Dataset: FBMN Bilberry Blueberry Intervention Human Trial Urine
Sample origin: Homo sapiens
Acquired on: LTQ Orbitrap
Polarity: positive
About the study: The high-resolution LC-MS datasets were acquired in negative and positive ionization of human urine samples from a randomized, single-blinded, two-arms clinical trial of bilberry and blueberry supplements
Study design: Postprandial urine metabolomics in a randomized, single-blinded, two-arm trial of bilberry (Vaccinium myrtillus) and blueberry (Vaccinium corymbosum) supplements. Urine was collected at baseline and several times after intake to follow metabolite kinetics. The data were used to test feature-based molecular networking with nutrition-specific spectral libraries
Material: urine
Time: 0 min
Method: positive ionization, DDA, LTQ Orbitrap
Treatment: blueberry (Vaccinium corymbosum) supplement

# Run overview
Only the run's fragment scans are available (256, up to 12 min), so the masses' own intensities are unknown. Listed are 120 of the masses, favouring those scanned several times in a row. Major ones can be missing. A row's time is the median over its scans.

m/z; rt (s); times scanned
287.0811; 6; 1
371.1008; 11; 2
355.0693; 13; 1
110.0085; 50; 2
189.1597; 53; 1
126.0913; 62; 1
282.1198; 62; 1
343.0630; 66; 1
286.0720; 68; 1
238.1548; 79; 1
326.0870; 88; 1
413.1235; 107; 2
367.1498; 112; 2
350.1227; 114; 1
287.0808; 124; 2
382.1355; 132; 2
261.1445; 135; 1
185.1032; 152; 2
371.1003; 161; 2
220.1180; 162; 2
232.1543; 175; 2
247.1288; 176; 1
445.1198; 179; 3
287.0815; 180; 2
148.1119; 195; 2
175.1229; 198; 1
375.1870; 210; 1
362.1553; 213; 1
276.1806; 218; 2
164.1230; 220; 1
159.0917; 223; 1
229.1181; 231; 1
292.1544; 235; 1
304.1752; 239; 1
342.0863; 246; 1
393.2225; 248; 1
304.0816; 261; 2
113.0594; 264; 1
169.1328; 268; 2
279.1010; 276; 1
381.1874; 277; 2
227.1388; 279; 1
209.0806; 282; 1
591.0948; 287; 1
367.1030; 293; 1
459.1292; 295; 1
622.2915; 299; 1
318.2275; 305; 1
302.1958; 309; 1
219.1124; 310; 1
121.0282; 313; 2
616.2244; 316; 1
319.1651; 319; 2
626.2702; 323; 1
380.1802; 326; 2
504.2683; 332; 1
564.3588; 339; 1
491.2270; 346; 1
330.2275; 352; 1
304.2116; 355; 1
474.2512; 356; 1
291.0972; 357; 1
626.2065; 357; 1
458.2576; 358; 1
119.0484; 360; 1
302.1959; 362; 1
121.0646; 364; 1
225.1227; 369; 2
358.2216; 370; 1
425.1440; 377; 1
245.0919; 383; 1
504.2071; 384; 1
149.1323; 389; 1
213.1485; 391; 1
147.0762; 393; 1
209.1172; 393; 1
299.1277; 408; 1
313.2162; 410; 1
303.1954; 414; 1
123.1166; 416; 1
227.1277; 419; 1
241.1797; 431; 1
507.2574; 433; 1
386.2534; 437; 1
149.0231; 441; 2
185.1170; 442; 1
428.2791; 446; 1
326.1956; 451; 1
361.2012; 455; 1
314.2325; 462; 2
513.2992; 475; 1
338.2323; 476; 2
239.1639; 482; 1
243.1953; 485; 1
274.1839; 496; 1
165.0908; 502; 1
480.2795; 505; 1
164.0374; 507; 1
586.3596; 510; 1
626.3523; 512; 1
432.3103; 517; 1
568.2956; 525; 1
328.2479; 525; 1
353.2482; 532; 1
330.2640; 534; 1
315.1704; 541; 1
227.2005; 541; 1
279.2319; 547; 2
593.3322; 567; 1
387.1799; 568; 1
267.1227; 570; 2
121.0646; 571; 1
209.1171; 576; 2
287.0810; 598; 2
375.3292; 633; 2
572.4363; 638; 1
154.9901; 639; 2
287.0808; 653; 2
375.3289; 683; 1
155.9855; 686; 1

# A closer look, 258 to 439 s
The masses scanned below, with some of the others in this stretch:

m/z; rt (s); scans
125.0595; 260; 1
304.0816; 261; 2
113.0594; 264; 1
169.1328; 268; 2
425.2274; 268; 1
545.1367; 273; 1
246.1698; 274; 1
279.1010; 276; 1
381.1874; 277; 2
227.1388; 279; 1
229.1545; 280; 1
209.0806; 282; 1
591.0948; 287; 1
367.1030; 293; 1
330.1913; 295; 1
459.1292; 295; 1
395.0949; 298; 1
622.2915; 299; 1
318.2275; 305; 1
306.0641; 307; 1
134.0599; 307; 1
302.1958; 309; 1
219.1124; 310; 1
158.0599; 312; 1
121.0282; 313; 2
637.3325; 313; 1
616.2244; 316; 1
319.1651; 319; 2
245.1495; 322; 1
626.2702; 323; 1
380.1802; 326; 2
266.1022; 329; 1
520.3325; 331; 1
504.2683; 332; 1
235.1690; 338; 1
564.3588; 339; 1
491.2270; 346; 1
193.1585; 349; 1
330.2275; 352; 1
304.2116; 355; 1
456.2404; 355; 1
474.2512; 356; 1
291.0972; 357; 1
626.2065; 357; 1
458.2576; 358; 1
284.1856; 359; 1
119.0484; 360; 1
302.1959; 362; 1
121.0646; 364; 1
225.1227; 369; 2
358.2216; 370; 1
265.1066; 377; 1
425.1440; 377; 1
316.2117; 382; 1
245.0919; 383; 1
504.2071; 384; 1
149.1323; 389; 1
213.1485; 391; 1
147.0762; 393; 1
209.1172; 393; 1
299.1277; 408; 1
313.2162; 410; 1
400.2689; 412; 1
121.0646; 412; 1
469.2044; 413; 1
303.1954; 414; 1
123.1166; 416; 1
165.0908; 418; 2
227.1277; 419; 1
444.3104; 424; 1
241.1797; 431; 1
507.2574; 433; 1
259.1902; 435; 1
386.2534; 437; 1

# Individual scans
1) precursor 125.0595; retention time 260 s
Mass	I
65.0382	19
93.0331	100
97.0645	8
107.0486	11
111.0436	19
Tentatively Guaiacol, COc1ccccc1O (C7H8O2, [M+H]+).
Ranked candidates for C7H8O2 [M+H]+: Guaiacol, COc1ccccc1O, p=0.67; methyl (E)-hex-2-en-4-ynoate, CC#CC=CC(=O)OC, p=0.07; cyclopenta-2,4-dien-1-ylidene(methoxy)methanol, COC(O)=C1C=CC=C1, p=0.07; something else, p=0.19
Annotated peaks: 65.0382 = C5H5+ (loss of C2H4O2); 93.0331 = C6H5O+ (loss of CH4O); 97.0645 = C6H9O+ (loss of CO); 107.0486 = C7H7O+ (loss of H2O); 111.0436 = C6H7O2+ (loss of CH2)

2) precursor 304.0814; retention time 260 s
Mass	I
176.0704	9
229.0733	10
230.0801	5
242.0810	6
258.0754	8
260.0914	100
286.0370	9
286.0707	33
Ion C15H14NO6+, likely [M+H]+ of C15H13NO6; structure open.
Annotated peaks: 176.0704 = C10H10NO2+ (loss of C5H4O4); 229.0733 = C13H11NO3+•; 230.0801 = C13H12NO3+ (loss of C2H2O3); 242.0810 = C14H12NO3+ (loss of CH2O3); 258.0754 = C14H12NO4+ (loss of CH2O2); 260.0914 = C14H14NO4+ (loss of CO2); 286.0707 = C15H12NO5+ (loss of H2O)

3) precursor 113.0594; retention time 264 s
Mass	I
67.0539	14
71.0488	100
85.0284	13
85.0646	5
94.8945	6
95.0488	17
Ion formula C6H9O2+; adduct and structure open.
Annotated peaks: 67.0539 = C5H7+ (loss of CH2O2); 71.0488 = C4H7O+ (loss of C2H2O); 85.0284 = C4H5O2+ (loss of C2H4); 85.0646 = C5H9O+ (loss of CO); 95.0488 = C6H7O+ (loss of H2O)

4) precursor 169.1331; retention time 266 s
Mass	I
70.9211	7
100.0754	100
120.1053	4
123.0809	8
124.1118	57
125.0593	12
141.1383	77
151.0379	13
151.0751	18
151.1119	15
Ion C9H17N2O+, likely [M+H]+ of C9H16N2O; structure open.
Ranked candidates for C9H16N2O [M+H]+: 2-cyclobutylpiperazine-1-carbaldehyde, O=CN1CCNCC1C1CCC1, p=0.14; 4-ethyl-3-propyl-3,4-dihydropyrazole-2-carbaldehyde, CCCC1C(CC)C=NN1C=O, p=0.07; something else, p=0.79
Annotated peaks: 100.0754 = C5H10NO+ (loss of C4H7N); 123.0809 = C8H11O+ (loss of CH6N2); 124.1118 = C8H14N+ (loss of CH3NO); 141.1383 = C8H17N2+ (loss of CO)

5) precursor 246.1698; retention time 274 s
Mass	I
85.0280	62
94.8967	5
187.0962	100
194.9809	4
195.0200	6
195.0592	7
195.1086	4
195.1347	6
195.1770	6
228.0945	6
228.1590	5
Ion formula C12H24NO4+; adduct and structure open.
Annotated peaks: 85.0280 = C4H5O2+ (loss of C8H19NO2); 187.0962 = C9H15O4+ (loss of C3H9N); 228.1590 = C12H22NO3+ (loss of H2O)

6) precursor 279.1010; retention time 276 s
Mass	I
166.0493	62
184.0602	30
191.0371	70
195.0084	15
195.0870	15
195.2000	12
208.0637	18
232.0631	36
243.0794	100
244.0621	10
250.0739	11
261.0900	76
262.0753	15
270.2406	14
Ion C10H19N2O5S+, likely [M+H]+ of C10H18N2O5S; structure open.
Annotated peaks: 166.0493 = C8H8NO3+; 184.0602 = C8H10NO4+; 191.0371 = C7H11O4S+ (loss of C3H8N2O); 208.0637 = C7H14NO4S+ (loss of C3H5NO); 232.0631 = C9H14NO4S+ (loss of CH5NO); 243.0794 = C10H15N2O3S+ (loss of 2 H2O); 250.0739 = C9H16NO5S+ (loss of CH3N); 261.0900 = C10H17N2O4S+ (loss of H2O)

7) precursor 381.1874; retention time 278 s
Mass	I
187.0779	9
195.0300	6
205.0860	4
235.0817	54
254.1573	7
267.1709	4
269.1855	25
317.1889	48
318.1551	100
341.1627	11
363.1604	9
Ranked ion formulas (unconfirmed): C16H33N2O4S2+ 0.21. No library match.

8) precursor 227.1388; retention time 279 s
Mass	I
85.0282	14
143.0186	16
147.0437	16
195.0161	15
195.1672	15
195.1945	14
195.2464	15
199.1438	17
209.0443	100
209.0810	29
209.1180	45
Neutral losses: CO to 199.1438. No formula scored well. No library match.

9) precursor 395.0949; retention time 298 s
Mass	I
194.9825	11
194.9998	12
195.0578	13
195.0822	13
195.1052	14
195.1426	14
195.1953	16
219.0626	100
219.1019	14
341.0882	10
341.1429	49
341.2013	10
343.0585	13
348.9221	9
Tentative composition C16H20NaO10+. Much of the strong signal is not assigned to this ion.

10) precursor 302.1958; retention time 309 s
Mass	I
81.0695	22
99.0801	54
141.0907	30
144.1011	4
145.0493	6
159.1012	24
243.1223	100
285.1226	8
Ion formula C15H28NO5+; adduct and structure open.
Annotated peaks: 81.0695 = C6H9+; 99.0801 = C6H11O+; 141.0907 = C8H13O2+ (loss of C7H15NO3); 144.1011 = C7H14NO2+ (loss of C8H14O3); 145.0493 = C6H9O4+ (loss of C9H19NO); 159.1012 = C8H15O3+ (loss of C7H13NO2); 243.1223 = C12H19O5+ (loss of C3H9N)

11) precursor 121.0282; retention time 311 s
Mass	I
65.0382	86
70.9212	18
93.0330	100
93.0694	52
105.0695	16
Ion formula C7H5O2+; adduct and structure open.
Ranked candidates for C7H4O2 [M+H]+: cyclopenta[b]furan-4-one, O=C1C=Cc2occc21, p=0.15; O=C1C=Cc2cocc21 (in silico), p=0.03; something else, p=0.82
Annotated peaks: 65.0382 = C5H5+ (loss of C2O2); 93.0330 = C6H5O+ (loss of CO)

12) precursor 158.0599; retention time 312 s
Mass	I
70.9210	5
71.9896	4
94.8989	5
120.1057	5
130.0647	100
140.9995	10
Ion formula C10H8NO+; adduct and structure open. A better scan would help confirm this.
Ranked candidates for C10H9NO2 [M+H-H2O]+: Indole-3-acetic acid, O=C(O)Cc1c[nH]c2ccccc12, p=0.21; something else, p=0.79
Annotated peaks: 130.0647 = C9H8N+ (loss of CO)

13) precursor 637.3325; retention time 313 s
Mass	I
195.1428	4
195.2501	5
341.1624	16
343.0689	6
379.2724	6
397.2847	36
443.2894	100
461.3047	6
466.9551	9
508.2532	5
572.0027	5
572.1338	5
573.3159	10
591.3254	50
Neutral losses: CH2O2 to 591.3254. Ranked ion formulas (unconfirmed): C32H49N2O11+ 0.77. Assuming C32H49N2O11+: assigned ions: 591.3254 C31H47N2O9+, 573.3159 C31H45N2O8+, 508.2532 C26H38NO9+, 461.3047 C31H41O3+, 443.2894 C26H39N2O4+, 397.2847 C25H37N2O2+, 379.2724 C25H35N2O+. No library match.

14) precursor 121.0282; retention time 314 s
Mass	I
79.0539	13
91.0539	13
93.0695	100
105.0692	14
Ion formula C7H5O2+; adduct and structure open. A better scan would help confirm this. Much of the strong signal is not assigned to this ion.

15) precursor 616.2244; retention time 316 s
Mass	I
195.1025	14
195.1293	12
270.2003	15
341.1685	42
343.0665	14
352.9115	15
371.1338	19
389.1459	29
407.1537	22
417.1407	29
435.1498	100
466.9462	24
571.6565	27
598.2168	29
Formula C31H32F3N3O7 ([M+H]+), rings plus double bonds: 16. No structure assigned.
Annotated peaks: 195.1025 = C8H16FO4+; 343.0665 = C15H12F3NO5+•; 371.1338 = C24H17F2N2+; 598.2168 = C31H31F3N3O6+ (loss of H2O)

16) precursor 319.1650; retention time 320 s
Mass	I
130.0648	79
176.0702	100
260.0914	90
Ion C17H23N2O4+, likely [M+H]+ of C17H22N2O4; structure open.
Ranked candidates for C17H22N2O4 [M+H]+: C[N+](C)(C)CC(CC(=O)[O-])OC(=O)Cc1c[nH]c2ccccc12, p=0.49; something else, p=0.51
Annotated peaks: 130.0648 = C9H8N+ (loss of C8H15NO4); 176.0702 = C10H10NO2+ (loss of C7H13NO2); 260.0914 = C14H14NO4+ (loss of C3H9N)

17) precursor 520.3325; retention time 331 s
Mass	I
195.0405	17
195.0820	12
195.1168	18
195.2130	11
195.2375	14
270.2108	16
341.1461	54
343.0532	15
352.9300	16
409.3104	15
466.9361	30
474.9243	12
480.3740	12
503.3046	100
Neutral losses: NH3 to 503.3046. No formula scored well. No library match.

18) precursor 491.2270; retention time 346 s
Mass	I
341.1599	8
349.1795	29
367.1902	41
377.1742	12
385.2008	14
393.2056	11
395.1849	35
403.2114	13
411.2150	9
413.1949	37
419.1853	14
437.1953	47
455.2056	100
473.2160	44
Ion formula C26H35O9+; adduct and structure open.
Annotated peaks: 341.1599 = C17H25O7+ (loss of C9H10O2); 349.1795 = C23H25O3+; 367.1902 = C23H27O4+ (loss of C3H8O5); 377.1742 = C24H25O4+; 385.2008 = C23H29O5+ (loss of C3H6O4); 393.2056 = C25H29O4+; 395.1849 = C24H27O5+; 403.2114 = C23H31O6+ (loss of C3H4O3); 411.2150 = C25H31O5+ (loss of CH4O4); 413.1949 = C24H29O6+ (loss of C2H6O3); 419.1853 = C26H27O5+; 437.1953 = C26H29O6+ (loss of 3 H2O); 455.2056 = C26H31O7+ (loss of 2 H2O); 473.2160 = C26H33O8+ (loss of H2O)

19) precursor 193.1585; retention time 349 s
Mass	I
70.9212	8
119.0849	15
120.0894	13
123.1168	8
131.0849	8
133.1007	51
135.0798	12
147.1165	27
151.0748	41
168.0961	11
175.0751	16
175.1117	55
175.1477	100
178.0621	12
Ion formula C13H21O+; adduct and structure open.
Ranked candidates for C13H20O [M+H]+: Edulan II, CC1CC=C2C(C)(C)CC=CC2(C)O1, p=0.17; Isospirene, CC1=CCC(C)C(C)C12C=CC(C)O2, p=0.14; 2,5,5,8a-tetramethyl-3,8-dihydro-2H-chromene, CC1CC=C2C(C)(C)C=CCC2(C)O1, p=0.13; something else, p=0.56
Annotated peaks: 119.0849 = C9H11+ (loss of C4H10O); 123.1168 = C9H15+ (loss of C4H6O); 131.0849 = C10H11+; 133.1007 = C10H13+ (loss of C3H8O); 135.0798 = C9H11O+ (loss of C4H10); 147.1165 = C11H15+ (loss of C2H6O); 175.1477 = C13H19+ (loss of H2O)

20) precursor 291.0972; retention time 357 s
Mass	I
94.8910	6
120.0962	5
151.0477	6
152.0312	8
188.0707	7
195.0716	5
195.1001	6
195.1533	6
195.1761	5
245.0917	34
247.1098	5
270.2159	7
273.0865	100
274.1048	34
Tentatively Malonyltryptophan, O=C(O)CC(=O)NC(Cc1c[nH]c2ccccc12)C(=O)O (C14H14N2O5, [M+H]+).
Ranked candidates for C14H14N2O5 [M+H]+: Malonyltryptophan, O=C(O)CC(=O)NC(Cc1c[nH]c2ccccc12)C(=O)O, p=0.56; something else, p=0.44
Annotated peaks: 188.0707 = C11H10NO2+ (loss of C3H5NO3); 195.1001 = C11H15O3+ (loss of C3N2O2); 245.0917 = C13H13N2O3+ (loss of CH2O2); 273.0865 = C14H13N2O4+ (loss of H2O)

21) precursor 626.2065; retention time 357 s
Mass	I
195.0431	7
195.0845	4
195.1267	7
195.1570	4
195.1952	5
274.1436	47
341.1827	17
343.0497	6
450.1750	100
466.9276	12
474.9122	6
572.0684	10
Ion formula C28H36NO15+; adduct and structure open. Likely class: Amaryllidaceae alkaloids.
Annotated peaks: 195.0431 = C13H7O2+; 274.1436 = C16H20NO3+; 341.1827 = C17H27NO6+•; 343.0497 = C10H15O13+; 450.1750 = C22H28NO9+ (loss of C6H8O6)

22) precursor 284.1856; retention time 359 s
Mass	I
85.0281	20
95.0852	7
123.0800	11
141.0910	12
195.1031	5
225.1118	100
Ion formula C15H26NO4+; adduct and structure open. Likely class: Fatty Acyls.
Annotated peaks: 85.0281 = C4H5O2+ (loss of C11H21NO2); 95.0852 = C7H11+ (loss of C8H15NO4); 123.0800 = C8H11O+ (loss of C7H15NO3); 141.0910 = C8H13O2+ (loss of C7H13NO2); 225.1118 = C12H17O4+ (loss of C3H9N)

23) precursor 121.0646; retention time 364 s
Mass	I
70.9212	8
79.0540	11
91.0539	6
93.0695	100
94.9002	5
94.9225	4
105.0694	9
Ion formula C8H9O+; adduct and structure open.
Annotated peaks: 79.0540 = C6H7+ (loss of C2H2O); 91.0539 = C7H7+ (loss of CH2O); 93.0695 = C7H9+ (loss of CO)

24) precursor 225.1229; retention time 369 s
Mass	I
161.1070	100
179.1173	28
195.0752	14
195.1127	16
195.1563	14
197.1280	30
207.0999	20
Ion C11H17N2O3+, likely [M+H]+ of C11H16N2O3; structure open.
Annotated peaks: 161.1070 = C10H13N2+ (loss of CH2O2 + H2O); 179.1173 = C10H15N2O+ (loss of CH2O2); 195.0752 = C9H11N2O3+ (loss of C2H6); 195.1127 = C10H15N2O2+ (loss of CH2O); 197.1280 = C10H17N2O2+ (loss of CO)

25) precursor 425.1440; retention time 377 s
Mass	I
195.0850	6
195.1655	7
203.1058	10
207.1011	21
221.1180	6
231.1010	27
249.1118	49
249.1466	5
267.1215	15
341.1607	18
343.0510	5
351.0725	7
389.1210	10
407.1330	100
Ion formula C20H25O10+; adduct and structure open.
Annotated peaks: 195.0850 = C7H15O6+; 203.1058 = C13H15O2+; 207.1011 = C12H15O3+; 231.1010 = C14H15O3+ (loss of C6H10O7); 249.1118 = C14H17O4+ (loss of C6H8O6); 267.1215 = C14H19O5+ (loss of C6H6O5); 389.1210 = C20H21O8+ (loss of 2 H2O); 407.1330 = C20H23O9+ (loss of H2O)

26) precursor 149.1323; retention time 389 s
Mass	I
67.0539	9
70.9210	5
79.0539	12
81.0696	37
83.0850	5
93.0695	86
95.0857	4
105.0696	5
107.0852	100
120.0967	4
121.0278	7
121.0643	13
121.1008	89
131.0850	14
Ion formula C11H17+; adduct and structure open.
Annotated peaks: 67.0539 = C5H7+ (loss of C6H10); 79.0539 = C6H7+ (loss of C5H10); 81.0696 = C6H9+ (loss of C5H8); 83.0850 = C6H11+ (loss of C5H6); 93.0695 = C7H9+ (loss of C4H8); 95.0857 = C7H11+ (loss of C4H6); 105.0696 = C8H9+ (loss of C3H8); 107.0852 = C8H11+ (loss of C3H6); 121.1008 = C9H13+ (loss of C2H4)

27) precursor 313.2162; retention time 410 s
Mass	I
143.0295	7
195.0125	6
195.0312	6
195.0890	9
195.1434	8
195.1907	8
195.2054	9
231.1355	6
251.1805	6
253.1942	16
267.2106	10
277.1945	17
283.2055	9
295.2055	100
Ion formula C21H29O2+; adduct and structure open. Likely class: Steroids and steroid derivatives.
Ranked candidates: dydrogesterone, CC(=O)C1CCC2C3C=CC4=CC(=O)CCC4(C)C3CCC12C as [M+H]+, p=0.25; 6beta-hydroxyprogesterone, CC(=O)C1CCC2C3CC(O)C4=CC(=O)CCC4(C)C3CCC12C as [M+H-H2O]+, p=0.13; CC(=O)C1CCC2C3=CC=C4CC(O)CCC4(C)C3=CCC12C as [M+H]+, p=0.08; something else, p=0.54
Annotated peaks: 253.1942 = C19H25+ (loss of C2H4O2); 267.2106 = C20H27+ (loss of CH2O2); 277.1945 = C21H25+ (loss of 2 H2O); 283.2055 = C20H27O+ (loss of CH2O); 295.2055 = C21H27O+ (loss of H2O)

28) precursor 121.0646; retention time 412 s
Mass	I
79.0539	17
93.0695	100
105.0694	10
Ion formula C8H9O+; adduct and structure open.
Annotated peaks: 79.0539 = C6H7+ (loss of C2H2O); 93.0695 = C7H9+ (loss of CO)

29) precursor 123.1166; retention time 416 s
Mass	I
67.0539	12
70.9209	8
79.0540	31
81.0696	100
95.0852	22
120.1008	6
Ion formula C9H15+; adduct and structure open.
Annotated peaks: 67.0539 = C5H7+ (loss of C4H8); 79.0540 = C6H7+ (loss of C3H8); 81.0696 = C6H9+ (loss of C3H6); 95.0852 = C7H11+ (loss of C2H4)

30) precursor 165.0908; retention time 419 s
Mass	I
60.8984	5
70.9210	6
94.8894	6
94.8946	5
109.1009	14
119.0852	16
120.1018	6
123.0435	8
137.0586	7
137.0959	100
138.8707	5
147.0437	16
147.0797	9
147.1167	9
Ion formula C10H13O2+; adduct and structure open.
Ranked candidates for C10H12O2 [M+H]+: Duroquinone, CC1=C(C)C(=O)C(C)=C(C)C1=O, p=0.07; Thymoquinone, CC1=CC(=O)C(C(C)C)=CC1=O, p=0.04; something else, p=0.89
Annotated peaks: 109.1009 = C8H13+ (loss of C2O2); 119.0852 = C9H11+ (loss of CH2O2); 123.0435 = C7H7O2+ (loss of C3H6); 137.0586 = C8H9O2+ (loss of C2H4); 137.0959 = C9H13O+ (loss of CO); 147.0797 = C10H11O+ (loss of H2O)

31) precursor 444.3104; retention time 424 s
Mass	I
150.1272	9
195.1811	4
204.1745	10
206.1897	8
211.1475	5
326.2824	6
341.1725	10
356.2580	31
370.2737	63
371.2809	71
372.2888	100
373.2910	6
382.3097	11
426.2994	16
Ion formula C27H42NO4+; adduct and structure open.
Annotated peaks: 150.1272 = C10H16N+; 204.1745 = C14H22N+; 206.1897 = C14H24N+; 211.1475 = C16H19+; 326.2824 = C23H36N+ (loss of C4H6O4); 356.2580 = C23H34NO2+ (loss of C4H8O2); 370.2737 = C24H36NO2+ (loss of C3H6O2); 371.2809 = C24H37NO2+•; 372.2888 = C24H38NO2+ (loss of C3H4O2); 382.3097 = C26H40NO+ (loss of CH2O3); 426.2994 = C27H40NO3+ (loss of H2O)

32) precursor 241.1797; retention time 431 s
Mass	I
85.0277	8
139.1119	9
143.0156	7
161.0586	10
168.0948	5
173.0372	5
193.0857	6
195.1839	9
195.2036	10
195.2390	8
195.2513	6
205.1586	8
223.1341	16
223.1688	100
Ion formula C14H25O3+; adduct and structure open.
Annotated peaks: 85.0277 = C4H5O2+ (loss of C10H20O); 139.1119 = C9H15O+ (loss of C5H10O2); 205.1586 = C14H21O+ (loss of 2 H2O); 223.1688 = C14H23O2+ (loss of H2O)

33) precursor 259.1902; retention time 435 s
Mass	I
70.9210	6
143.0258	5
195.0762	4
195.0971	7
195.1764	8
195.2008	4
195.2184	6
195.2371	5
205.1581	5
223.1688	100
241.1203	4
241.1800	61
Ion formula C14H27O4+; adduct and structure open. This ion alone may not settle the call.
Annotated peaks: 205.1581 = C14H21O+ (loss of 3 H2O); 223.1688 = C14H23O2+ (loss of 2 H2O); 241.1800 = C14H25O3+ (loss of H2O)

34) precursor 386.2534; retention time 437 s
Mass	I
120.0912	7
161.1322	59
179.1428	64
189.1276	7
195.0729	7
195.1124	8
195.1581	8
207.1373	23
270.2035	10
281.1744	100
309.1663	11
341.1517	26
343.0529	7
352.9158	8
Ion formula C20H36NO6+; adduct and structure open.
Annotated peaks: 161.1322 = C12H17+; 179.1428 = C12H19O+; 189.1276 = C13H17O+; 207.1373 = C13H19O2+ (loss of C7H17NO4); 281.1744 = C16H25O4+ (loss of C4H11NO2)

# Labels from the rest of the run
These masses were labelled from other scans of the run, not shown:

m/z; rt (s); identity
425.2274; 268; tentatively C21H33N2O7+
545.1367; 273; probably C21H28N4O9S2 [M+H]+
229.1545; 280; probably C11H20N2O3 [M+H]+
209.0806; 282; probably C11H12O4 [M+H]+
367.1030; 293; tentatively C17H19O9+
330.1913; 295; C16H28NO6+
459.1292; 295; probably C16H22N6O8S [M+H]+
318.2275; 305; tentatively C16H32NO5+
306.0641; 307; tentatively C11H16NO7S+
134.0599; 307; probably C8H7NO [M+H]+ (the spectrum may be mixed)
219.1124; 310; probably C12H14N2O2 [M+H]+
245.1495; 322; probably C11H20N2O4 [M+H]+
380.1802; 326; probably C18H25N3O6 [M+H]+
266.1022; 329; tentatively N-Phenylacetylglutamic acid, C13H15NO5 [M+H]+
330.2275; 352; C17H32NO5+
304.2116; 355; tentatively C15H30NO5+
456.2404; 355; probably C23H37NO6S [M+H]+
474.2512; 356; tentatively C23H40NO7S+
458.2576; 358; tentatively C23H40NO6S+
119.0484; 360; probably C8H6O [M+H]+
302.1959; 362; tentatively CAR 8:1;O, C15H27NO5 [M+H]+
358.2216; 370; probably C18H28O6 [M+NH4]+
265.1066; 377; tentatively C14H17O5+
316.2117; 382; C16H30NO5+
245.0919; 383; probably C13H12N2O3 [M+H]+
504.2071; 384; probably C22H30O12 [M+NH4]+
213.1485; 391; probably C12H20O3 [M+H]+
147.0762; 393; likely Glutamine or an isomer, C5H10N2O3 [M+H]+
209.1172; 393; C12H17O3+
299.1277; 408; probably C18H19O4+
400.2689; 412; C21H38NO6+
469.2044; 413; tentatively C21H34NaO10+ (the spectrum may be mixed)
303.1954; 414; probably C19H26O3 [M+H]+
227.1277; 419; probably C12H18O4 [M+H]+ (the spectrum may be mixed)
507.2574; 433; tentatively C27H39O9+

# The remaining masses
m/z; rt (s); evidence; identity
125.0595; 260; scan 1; tentatively Guaiacol, C7H8O2 [M+H]+
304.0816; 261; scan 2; probably C15H13NO6 [M+H]+
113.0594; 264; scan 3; C6H9O2+
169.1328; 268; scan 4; probably C9H16N2O [M+H]+
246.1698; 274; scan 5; C12H24NO4+
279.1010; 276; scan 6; probably C10H18N2O5S [M+H]+
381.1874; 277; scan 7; unknown
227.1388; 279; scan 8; unknown
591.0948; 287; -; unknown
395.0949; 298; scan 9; tentatively C16H20NaO10+ (the spectrum may be mixed)
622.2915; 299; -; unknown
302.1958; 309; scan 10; C15H28NO5+
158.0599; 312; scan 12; probably C10H8NO+
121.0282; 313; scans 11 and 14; C7H5O2+
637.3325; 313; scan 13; unknown
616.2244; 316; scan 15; probably C31H32F3N3O7 [M+H]+
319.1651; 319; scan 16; probably C17H22N2O4 [M+H]+
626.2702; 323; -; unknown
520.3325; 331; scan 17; unknown
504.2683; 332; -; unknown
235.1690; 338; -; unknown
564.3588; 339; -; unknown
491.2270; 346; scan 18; C26H35O9+
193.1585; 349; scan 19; C13H21O+
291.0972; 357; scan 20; tentatively Malonyltryptophan, C14H14N2O5 [M+H]+
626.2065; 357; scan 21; C28H36NO15+
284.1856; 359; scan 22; C15H26NO4+
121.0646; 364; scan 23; C8H9O+
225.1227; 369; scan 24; probably C11H16N2O3 [M+H]+
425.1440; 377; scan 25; C20H25O10+
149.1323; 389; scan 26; C11H17+
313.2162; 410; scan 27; C21H29O2+
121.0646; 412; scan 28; C8H9O+
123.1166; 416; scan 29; C9H15+
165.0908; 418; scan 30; C10H13O2+
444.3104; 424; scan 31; C27H42NO4+
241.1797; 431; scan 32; C14H25O3+
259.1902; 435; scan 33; probably C14H27O4+
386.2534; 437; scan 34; C20H36NO6+